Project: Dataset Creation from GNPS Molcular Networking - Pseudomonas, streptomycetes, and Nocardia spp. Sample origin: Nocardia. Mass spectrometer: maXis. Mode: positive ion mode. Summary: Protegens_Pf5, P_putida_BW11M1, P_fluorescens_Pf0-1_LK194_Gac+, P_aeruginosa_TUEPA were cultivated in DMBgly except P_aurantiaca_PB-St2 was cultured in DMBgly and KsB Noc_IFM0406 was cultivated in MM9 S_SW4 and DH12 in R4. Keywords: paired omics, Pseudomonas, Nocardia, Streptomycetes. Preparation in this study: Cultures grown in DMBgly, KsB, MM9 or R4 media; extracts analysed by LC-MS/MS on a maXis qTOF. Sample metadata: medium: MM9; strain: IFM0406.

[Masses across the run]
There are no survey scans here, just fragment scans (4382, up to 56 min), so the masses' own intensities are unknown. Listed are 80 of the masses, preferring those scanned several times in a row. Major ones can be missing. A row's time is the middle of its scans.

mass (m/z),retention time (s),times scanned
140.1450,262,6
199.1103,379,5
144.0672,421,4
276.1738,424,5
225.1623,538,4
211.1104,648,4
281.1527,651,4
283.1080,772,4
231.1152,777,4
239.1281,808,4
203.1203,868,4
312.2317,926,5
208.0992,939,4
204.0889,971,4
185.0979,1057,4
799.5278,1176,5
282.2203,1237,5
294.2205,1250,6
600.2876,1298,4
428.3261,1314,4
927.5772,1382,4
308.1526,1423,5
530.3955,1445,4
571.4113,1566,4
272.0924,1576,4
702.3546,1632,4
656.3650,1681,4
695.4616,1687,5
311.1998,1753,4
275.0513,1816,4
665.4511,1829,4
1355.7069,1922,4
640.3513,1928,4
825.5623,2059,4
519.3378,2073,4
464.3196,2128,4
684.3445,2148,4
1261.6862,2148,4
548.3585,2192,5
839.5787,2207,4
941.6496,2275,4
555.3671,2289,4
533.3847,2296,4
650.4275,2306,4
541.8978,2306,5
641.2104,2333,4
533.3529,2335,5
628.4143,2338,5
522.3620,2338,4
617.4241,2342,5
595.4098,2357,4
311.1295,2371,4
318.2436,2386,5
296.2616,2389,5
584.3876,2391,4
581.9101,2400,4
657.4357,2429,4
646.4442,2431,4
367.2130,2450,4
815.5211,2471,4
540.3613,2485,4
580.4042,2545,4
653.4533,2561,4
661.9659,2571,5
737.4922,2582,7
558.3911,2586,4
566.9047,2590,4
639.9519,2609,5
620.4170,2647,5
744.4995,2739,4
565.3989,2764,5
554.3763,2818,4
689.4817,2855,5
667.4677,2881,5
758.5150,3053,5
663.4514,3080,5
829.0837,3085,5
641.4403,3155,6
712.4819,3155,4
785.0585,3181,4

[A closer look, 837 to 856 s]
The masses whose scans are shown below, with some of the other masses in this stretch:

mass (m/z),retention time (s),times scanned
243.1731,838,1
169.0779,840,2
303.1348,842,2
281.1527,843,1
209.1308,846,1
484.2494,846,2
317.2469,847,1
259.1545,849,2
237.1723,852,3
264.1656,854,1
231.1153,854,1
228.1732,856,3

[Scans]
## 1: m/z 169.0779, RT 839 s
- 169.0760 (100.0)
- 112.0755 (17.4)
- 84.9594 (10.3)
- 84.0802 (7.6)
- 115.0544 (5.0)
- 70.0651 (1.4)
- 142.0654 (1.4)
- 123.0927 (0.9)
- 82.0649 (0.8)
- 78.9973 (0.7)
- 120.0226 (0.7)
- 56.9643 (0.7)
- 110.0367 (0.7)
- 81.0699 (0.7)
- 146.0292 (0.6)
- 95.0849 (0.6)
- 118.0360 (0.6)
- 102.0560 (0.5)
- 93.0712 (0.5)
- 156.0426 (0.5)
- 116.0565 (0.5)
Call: Ion formula probably C11H9N2+. The call may need more than this one scan.

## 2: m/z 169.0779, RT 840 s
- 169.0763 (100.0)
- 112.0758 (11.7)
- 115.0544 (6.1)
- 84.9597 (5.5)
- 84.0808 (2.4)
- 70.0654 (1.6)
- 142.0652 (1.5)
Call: Mass differences fit HCN to 142.0652. Fragments with one fitting formula: 142.0652 C10H8N+, 115.0544 C9H7+, 84.0808 C5H10N+, 70.0654 C4H8N+. Formula: undetermined. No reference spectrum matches.

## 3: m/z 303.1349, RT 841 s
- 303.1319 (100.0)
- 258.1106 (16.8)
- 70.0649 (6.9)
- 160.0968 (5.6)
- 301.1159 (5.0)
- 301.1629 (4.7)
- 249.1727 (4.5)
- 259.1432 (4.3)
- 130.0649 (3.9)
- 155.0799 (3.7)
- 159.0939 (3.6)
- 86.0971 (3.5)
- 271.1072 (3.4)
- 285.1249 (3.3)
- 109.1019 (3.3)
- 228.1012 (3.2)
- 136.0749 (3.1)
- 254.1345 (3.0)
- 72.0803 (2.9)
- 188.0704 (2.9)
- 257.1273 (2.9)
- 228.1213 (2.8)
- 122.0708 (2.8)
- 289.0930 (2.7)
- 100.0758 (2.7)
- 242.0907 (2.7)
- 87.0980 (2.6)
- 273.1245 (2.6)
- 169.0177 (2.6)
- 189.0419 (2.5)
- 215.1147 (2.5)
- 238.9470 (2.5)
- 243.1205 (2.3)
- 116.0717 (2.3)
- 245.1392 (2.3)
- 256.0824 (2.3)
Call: Ion formula probably C14H20N2NaO4+. This ion alone may not settle the call.
Peaks: m/z 303.1319 C14H20N2NaO4+ (precursor); m/z 271.1072 C13H16N2NaO3+ (loss of CH4O); m/z 259.1432 C13H20N2NaO2+ (loss of CO2); m/z 258.1106 C13H17NNaO3+ (loss of CH3NO); m/z 257.1273 C13H18N2NaO2+ (loss of CH2O2); m/z 245.1392 C13H20NNaO2+•; m/z 242.0907 C13H15NaO3+•; m/z 215.1147 C11H16N2NaO+ (loss of C3H4O3); m/z 188.0704 C11H10NO2+; m/z 160.0968 C7H14NO3+; m/z 155.0799 C5H12N2NaO2+; m/z 136.0749 C8H10NO+; m/z 130.0649 C9H8N+; m/z 116.0717 C5H10NO2+; m/z 109.1019 C8H13+; m/z 100.0758 C5H10NO+; m/z 86.0971 C5H12N+; m/z 72.0803 C4H10N+; m/z 70.0649 C4H8N+

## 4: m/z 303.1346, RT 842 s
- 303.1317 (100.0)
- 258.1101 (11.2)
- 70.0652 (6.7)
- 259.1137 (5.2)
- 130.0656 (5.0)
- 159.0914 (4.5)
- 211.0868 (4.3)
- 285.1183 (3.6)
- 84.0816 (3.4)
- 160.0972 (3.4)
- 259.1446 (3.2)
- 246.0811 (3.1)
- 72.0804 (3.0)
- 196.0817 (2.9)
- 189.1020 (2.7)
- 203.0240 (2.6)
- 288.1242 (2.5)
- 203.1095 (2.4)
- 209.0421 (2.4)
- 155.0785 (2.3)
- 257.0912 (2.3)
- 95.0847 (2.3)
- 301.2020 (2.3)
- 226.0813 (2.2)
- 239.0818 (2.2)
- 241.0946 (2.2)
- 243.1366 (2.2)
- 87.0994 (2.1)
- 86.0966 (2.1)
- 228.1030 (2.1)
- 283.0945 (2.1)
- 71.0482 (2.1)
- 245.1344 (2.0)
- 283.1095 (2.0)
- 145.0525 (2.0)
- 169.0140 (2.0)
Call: Ion formula probably C14H20N2NaO4+. This ion alone may not settle the call.
Peaks: m/z 303.1317 C14H20N2NaO4+ (precursor); m/z 258.1101 C13H17NNaO3+ (loss of CH3NO); m/z 257.0912 C12H14N2NaO3+ (loss of C2H6O); m/z 241.0946 C12H14N2NaO2+ (loss of C2H6O2); m/z 228.1030 C14H14NO2+; m/z 211.0868 C13H11N2O+; m/z 189.1020 C11H13N2O+; m/z 160.0972 C7H14NO3+; m/z 159.0914 C10H11N2+; m/z 155.0785 C5H12N2NaO2+; m/z 145.0525 C9H7NO+•; m/z 130.0656 C9H8N+; m/z 95.0847 C7H11+; m/z 86.0966 C5H12N+; m/z 84.0816 C5H10N+; m/z 72.0804 C4H10N+; m/z 71.0482 C4H7O+; m/z 70.0652 C4H8N+

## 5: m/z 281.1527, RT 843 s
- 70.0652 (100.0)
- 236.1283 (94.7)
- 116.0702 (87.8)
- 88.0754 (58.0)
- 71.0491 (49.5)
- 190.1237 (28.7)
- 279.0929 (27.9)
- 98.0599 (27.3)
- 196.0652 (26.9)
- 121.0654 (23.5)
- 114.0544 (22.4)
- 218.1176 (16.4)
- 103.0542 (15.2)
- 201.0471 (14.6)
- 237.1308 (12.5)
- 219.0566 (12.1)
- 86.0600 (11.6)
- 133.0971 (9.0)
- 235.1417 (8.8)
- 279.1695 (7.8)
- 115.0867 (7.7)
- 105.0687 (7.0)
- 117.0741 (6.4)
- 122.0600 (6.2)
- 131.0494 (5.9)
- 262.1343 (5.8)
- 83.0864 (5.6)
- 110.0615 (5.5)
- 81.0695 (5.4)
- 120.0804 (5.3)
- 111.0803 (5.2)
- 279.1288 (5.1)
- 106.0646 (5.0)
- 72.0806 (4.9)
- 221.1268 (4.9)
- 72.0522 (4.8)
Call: Ion formula probably C14H21N2O4+.
Candidates for C14H20N2O4 [M+H]+, with the chance of each: NCCCC(NC(Cc1ccccc1)C(=O)O)C(=O)O (0.16); 2-amino-5-[[2-(4-methoxyphenyl)acetyl]amino]pentanoic acid, COc1ccc(CC(=O)NCCCC(N)C(=O)O)cc1 (0.07); NCCCC(NC(=O)CCc1ccc(O)cc1)C(=O)O (in silico) (0.03); other (0.74)
Peaks: m/z 236.1283 C13H18NO3+ (loss of CH3NO); m/z 218.1176 C13H16NO2+ (loss of CH5NO2); m/z 190.1237 C12H16NO+ (loss of C2H5NO3); m/z 133.0971 C5H13N2O2+; m/z 131.0494 C9H7O+; m/z 122.0600 C7H8NO+; m/z 121.0654 C8H9O+; m/z 120.0804 C8H10N+; m/z 116.0702 C5H10NO2+; m/z 115.0867 C5H11N2O+; m/z 114.0544 C5H8NO2+; m/z 111.0803 C7H11O+; m/z 106.0646 C7H8N+; m/z 103.0542 C8H7+; m/z 98.0599 C5H8NO+; m/z 88.0754 C4H10NO+; m/z 86.0600 C4H8NO+; m/z 83.0864 C6H11+; m/z 81.0695 C6H9+; m/z 72.0806 C4H10N+; m/z 71.0491 C4H7O+; m/z 70.0652 C4H8N+

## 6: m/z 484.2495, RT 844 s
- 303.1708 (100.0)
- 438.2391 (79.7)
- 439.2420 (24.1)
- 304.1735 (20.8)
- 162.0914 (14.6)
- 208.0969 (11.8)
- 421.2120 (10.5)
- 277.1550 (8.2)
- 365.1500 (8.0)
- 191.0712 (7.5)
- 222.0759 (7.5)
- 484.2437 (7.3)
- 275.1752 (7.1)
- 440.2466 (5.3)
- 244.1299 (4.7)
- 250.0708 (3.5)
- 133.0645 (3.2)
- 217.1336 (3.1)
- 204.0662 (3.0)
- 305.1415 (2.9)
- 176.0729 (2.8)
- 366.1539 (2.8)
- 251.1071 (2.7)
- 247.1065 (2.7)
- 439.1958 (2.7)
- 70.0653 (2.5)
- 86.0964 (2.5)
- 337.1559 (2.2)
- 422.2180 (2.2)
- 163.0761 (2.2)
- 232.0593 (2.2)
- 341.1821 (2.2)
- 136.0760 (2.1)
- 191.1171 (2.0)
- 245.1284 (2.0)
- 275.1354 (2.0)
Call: Likely formula C26H33N3O6 ([M+H]+, ion C26H34N3O6+).
Peaks: m/z 484.2437 C26H34N3O6+ (precursor); m/z 438.2391 C25H32N3O4+ (loss of CH2O2); m/z 421.2120 C25H29N2O4+ (loss of CH5NO2); m/z 365.1500 C21H21N2O4+; m/z 303.1708 C17H23N2O3+; m/z 277.1550 C15H21N2O3+; m/z 275.1752 C16H23N2O2+; m/z 244.1299 C10H18N3O4+; m/z 222.0759 C11H12NO4+; m/z 208.0969 C11H14NO3+; m/z 191.0712 C11H11O3+; m/z 162.0914 C10H12NO+

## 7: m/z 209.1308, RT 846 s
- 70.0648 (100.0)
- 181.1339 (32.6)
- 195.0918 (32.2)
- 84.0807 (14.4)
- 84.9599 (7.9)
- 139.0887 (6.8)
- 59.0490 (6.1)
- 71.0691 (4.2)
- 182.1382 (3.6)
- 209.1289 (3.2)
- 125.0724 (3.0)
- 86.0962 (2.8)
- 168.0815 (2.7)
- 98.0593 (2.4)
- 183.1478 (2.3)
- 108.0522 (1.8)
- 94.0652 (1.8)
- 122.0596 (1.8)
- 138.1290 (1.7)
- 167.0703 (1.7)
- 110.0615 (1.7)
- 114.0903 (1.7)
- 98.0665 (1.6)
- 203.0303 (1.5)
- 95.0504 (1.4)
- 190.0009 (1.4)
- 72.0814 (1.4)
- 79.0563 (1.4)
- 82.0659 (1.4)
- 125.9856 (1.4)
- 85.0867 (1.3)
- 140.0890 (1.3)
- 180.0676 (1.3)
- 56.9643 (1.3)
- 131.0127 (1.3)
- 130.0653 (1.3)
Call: Composition C11H17N2O2+; not identified further. Class: Carboxylic acids and derivatives.
Peaks: m/z 209.1289 C11H17N2O2+ (precursor); m/z 181.1339 C10H17N2O+ (loss of CO); m/z 84.0807 C5H10N+; m/z 70.0648 C4H8N+; m/z 59.0490 C3H7O+

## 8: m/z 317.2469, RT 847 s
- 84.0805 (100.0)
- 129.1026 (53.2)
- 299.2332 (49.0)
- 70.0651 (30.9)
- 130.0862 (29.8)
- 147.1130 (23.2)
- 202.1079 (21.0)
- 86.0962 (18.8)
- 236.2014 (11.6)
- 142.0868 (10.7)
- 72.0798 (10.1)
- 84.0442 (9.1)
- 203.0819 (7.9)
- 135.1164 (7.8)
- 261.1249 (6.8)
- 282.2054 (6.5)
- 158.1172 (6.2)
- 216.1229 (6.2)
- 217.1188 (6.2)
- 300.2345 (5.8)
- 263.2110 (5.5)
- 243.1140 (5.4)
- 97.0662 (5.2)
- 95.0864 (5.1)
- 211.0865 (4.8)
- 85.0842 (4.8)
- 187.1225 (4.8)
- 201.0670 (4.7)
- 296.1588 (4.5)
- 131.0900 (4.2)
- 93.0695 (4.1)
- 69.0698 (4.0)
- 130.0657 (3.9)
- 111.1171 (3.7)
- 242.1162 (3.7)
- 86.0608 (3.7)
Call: Tentatively 3-hydroxydecanoyl lysine, CCCCCCCC(O)CC(=O)NC(CCCCN)C(=O)O or a related isomer (C16H32N2O4, [M+H]+). The candidate was generated in silico.
Peaks: m/z 299.2332 C16H31N2O3+ (loss of H2O); m/z 282.2054 C16H28NO3+ (loss of H2O + NH3); m/z 263.2110 C16H27N2O+ (loss of 3 H2O); m/z 236.2014 C15H26NO+; m/z 217.1188 C9H17N2O4+; m/z 216.1229 C10H18NO4+; m/z 202.1079 C9H16NO4+; m/z 158.1172 C8H16NO2+; m/z 147.1130 C6H15N2O2+; m/z 142.0868 C7H12NO2+; m/z 135.1164 C10H15+; m/z 130.0862 C6H12NO2+; m/z 129.1026 C6H13N2O+; m/z 95.0864 C7H11+; m/z 93.0695 C7H9+; m/z 86.0962 C5H12N+; m/z 84.0805 C5H10N+; m/z 84.0442 C4H6NO+; m/z 72.0798 C4H10N+; m/z 70.0651 C4H8N+

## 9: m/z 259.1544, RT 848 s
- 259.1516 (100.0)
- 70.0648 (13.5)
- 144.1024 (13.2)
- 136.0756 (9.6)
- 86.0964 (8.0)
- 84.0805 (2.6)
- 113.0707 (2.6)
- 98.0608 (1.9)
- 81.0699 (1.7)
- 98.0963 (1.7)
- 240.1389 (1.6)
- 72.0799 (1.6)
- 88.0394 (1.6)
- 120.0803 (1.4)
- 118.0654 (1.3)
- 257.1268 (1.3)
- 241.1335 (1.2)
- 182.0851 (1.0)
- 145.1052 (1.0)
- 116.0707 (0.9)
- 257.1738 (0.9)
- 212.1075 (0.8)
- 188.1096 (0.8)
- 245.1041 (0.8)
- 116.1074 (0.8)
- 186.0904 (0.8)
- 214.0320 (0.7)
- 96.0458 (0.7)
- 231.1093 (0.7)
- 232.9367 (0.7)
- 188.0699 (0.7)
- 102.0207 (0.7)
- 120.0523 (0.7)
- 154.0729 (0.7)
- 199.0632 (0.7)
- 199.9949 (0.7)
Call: Fragments with one fitting formula: 120.0803 C8H10N+, 118.0654 C8H8N+, 113.0707 C5H9N2O+, 98.0963 C6H12N+, 98.0608 C5H8NO+, 86.0964 C5H12N+, 84.0805 C5H10N+, 81.0699 C6H9+, 72.0799 C4H10N+, 70.0648 C4H8N+. Formula: undetermined. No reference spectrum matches.

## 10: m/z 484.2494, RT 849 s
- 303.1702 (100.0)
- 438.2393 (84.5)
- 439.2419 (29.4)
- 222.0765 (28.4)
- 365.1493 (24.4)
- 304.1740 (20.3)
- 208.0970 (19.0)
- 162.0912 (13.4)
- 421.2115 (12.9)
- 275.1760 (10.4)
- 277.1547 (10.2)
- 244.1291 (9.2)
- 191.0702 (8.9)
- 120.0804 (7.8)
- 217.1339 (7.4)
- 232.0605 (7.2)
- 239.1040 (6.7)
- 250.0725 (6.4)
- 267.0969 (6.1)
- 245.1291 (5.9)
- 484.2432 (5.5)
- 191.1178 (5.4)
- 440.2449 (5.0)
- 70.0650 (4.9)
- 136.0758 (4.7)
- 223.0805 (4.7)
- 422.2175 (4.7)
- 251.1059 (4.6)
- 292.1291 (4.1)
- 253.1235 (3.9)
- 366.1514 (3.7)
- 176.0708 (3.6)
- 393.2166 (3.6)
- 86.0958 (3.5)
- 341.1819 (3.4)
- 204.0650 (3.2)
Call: Likely formula C26H33N3O6 ([M+H]+, ion C26H34N3O6+).
Peaks: m/z 484.2432 C26H34N3O6+ (precursor); m/z 438.2393 C25H32N3O4+ (loss of CH2O2); m/z 421.2115 C25H29N2O4+ (loss of CH5NO2); m/z 365.1493 C21H21N2O4+; m/z 303.1702 C17H23N2O3+; m/z 292.1291 C14H18N3O4+; m/z 277.1547 C15H21N2O3+; m/z 275.1760 C16H23N2O2+; m/z 267.0969 C12H15N2O5+; m/z 251.1059 C17H15O2+; m/z 250.0725 C12H12NO5+; m/z 245.1291 C14H17N2O2+; m/z 244.1291 C10H18N3O4+; m/z 239.1040 C11H15N2O4+; m/z 232.0605 C12H10NO4+; m/z 222.0765 C11H12NO4+; m/z 217.1339 C13H17N2O+; m/z 208.0970 C11H14NO3+; m/z 191.1178 C11H15N2O+; m/z 191.0702 C11H11O3+; m/z 162.0912 C10H12NO+; m/z 136.0758 C8H10NO+; m/z 120.0804 C8H10N+; m/z 70.0650 C4H8N+

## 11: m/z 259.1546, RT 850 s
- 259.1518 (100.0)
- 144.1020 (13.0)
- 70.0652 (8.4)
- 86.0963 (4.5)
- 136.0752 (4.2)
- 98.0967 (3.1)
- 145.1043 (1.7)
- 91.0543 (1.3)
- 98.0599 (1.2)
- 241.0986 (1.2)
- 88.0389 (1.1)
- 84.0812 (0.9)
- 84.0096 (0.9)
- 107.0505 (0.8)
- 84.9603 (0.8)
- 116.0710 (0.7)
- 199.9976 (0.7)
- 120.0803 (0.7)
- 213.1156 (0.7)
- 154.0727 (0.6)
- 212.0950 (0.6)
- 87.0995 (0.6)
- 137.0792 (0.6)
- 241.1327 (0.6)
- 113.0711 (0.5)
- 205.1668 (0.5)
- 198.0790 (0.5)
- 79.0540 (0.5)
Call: Fragments with one fitting formula: 120.0803 C8H10N+, 98.0967 C6H12N+, 86.0963 C5H12N+, 84.0812 C5H10N+, 70.0652 C4H8N+. Formula: undetermined. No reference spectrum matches.

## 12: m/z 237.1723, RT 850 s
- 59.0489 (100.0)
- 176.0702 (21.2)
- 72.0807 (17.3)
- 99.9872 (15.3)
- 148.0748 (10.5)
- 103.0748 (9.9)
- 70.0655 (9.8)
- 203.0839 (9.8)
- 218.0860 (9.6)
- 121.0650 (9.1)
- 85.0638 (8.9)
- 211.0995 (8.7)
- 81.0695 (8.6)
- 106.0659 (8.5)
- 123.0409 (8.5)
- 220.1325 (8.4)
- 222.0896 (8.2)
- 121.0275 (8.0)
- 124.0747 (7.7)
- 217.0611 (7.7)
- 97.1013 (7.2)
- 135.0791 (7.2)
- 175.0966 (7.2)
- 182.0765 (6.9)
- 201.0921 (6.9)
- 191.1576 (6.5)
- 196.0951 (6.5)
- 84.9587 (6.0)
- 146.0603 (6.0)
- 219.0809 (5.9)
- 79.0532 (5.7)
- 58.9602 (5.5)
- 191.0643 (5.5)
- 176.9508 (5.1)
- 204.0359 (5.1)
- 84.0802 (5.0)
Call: Ranked ion formulas (unconfirmed): C12H21N4O+ 0.53. The first would be C12H20N4O as [M+H]+. Under C12H21N4O+: fragment formulas: 121.0650 C8H9O+, 106.0659 C7H8N+, 97.1013 C7H13+, 84.0802 C5H10N+, 81.0695 C6H9+, 79.0532 C6H7+, 72.0807 C4H10N+, 70.0655 C4H8N+, 59.0489 C3H7O+. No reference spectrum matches.

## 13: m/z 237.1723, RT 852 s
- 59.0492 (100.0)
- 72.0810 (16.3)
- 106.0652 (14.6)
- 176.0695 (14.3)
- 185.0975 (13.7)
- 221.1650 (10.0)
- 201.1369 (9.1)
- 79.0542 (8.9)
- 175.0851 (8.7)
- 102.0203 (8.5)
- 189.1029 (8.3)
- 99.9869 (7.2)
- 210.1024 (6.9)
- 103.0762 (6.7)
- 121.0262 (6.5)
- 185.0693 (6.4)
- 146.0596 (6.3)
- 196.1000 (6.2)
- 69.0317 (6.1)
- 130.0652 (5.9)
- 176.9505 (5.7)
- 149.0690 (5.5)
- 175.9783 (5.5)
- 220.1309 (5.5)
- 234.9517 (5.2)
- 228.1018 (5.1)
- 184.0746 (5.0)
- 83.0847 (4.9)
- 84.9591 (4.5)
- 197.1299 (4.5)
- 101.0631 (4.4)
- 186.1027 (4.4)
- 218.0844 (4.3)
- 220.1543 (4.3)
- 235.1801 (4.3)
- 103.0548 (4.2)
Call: Ion formula probably C11H25O5+. The call may need more than this one scan.
Peaks: m/z 103.0762 C5H11O2+; m/z 103.0548 C8H7+; m/z 83.0847 C6H11+; m/z 79.0542 C6H7+; m/z 59.0492 C3H7O+

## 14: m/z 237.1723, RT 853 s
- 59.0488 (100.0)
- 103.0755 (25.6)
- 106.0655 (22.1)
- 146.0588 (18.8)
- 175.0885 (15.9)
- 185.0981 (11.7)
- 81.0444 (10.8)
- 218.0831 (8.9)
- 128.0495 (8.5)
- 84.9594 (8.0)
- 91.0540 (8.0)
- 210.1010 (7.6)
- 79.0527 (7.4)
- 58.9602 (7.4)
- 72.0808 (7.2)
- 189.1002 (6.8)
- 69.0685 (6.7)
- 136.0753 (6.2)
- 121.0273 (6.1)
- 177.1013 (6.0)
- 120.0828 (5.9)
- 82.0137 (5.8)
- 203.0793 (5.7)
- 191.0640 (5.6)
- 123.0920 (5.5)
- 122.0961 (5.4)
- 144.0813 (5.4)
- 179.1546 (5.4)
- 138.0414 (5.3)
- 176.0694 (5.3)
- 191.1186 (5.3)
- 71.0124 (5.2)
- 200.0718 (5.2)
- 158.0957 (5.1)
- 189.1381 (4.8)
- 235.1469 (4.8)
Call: Fragments with one fitting formula: 123.0920 C7H11N2+, 122.0961 C8H12N+, 106.0655 C7H8N+, 81.0444 C4H5N2+, 72.0808 C4H10N+, 59.0488 C3H7O+. Formula: undetermined. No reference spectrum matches.

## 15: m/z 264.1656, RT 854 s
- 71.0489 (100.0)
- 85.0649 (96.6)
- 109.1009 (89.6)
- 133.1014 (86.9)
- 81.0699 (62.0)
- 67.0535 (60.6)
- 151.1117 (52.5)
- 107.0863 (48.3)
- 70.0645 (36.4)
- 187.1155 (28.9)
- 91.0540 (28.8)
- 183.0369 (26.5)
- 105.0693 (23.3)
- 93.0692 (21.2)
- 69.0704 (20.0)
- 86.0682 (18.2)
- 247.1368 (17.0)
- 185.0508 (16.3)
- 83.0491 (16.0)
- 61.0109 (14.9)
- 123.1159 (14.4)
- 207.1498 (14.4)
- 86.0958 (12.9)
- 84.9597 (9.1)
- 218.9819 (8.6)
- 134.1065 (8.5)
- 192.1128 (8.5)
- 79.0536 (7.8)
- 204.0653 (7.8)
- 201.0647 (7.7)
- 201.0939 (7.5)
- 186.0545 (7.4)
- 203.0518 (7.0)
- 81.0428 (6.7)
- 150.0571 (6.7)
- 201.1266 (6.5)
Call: Ion formula probably C12H26NO3S+.
Peaks: m/z 247.1368 C12H23O3S+ (loss of NH3); m/z 201.0939 C10H17O2S+; m/z 187.1155 C10H19OS+ (loss of C2H7NO2); m/z 151.1117 C10H15O+; m/z 133.1014 C10H13+; m/z 123.1159 C9H15+; m/z 109.1009 C8H13+; m/z 107.0863 C8H11+; m/z 105.0693 C8H9+; m/z 93.0692 C7H9+; m/z 91.0540 C7H7+; m/z 85.0649 C5H9O+; m/z 83.0491 C5H7O+; m/z 81.0699 C6H9+; m/z 79.0536 C6H7+; m/z 71.0489 C4H7O+; m/z 69.0704 C5H9+; m/z 67.0535 C5H7+; m/z 61.0109 C2H5S+

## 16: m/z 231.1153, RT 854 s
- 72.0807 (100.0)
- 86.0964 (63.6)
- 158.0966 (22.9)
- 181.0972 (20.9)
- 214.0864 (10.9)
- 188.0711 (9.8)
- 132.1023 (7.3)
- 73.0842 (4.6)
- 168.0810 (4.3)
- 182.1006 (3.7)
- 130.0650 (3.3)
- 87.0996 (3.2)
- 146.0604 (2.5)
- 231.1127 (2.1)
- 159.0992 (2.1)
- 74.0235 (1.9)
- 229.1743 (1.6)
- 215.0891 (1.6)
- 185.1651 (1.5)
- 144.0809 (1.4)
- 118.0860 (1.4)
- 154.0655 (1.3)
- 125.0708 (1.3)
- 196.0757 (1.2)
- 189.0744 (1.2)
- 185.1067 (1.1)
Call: [M+H]+ of C13H14N2O2, probably Tetrahydroharman-3-carboxylic acid, CC1NC(C(=O)O)Cc2c1[nH]c1ccccc21.
Candidates for C13H14N2O2 [M+H]+, with the chance of each: Tetrahydroharman-3-carboxylic acid, CC1NC(C(=O)O)Cc2c1[nH]c1ccccc21 (0.74); CC1c2c([nH]c3ccccc23)CNC1C(=O)O (0.04); other (0.22)
Peaks: m/z 231.1127 C13H15N2O2+ (precursor); m/z 214.0864 C13H12NO2+ (loss of NH3); m/z 188.0711 C11H10NO2+ (loss of C2H5N); m/z 181.0972 C9H13N2O2+ (loss of C4H2); m/z 168.0810 C12H10N+ (loss of CH5NO2); m/z 158.0966 C11H12N+ (loss of C2H3NO2); m/z 72.0807 C4H10N+

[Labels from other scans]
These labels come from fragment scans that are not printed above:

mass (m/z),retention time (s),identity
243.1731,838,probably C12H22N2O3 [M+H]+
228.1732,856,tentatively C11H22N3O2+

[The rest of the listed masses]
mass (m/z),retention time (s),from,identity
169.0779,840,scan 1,tentatively C11H9N2+
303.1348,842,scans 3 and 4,tentatively C14H20N2NaO4+
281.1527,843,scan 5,tentatively C14H21N2O4+
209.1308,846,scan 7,C11H17N2O2+
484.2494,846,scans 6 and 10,probably C26H33N3O6 [M+H]+
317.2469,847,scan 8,"tentatively 3-hydroxydecanoyl lysine or an isomer, C16H32N2O4 [M+H]+"
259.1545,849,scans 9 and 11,no label
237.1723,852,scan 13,tentatively C11H25O5+
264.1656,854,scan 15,tentatively C12H26NO3S+
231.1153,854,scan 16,"likely Tetrahydroharman-3-carboxylic acid, C13H14N2O2 [M+H]+"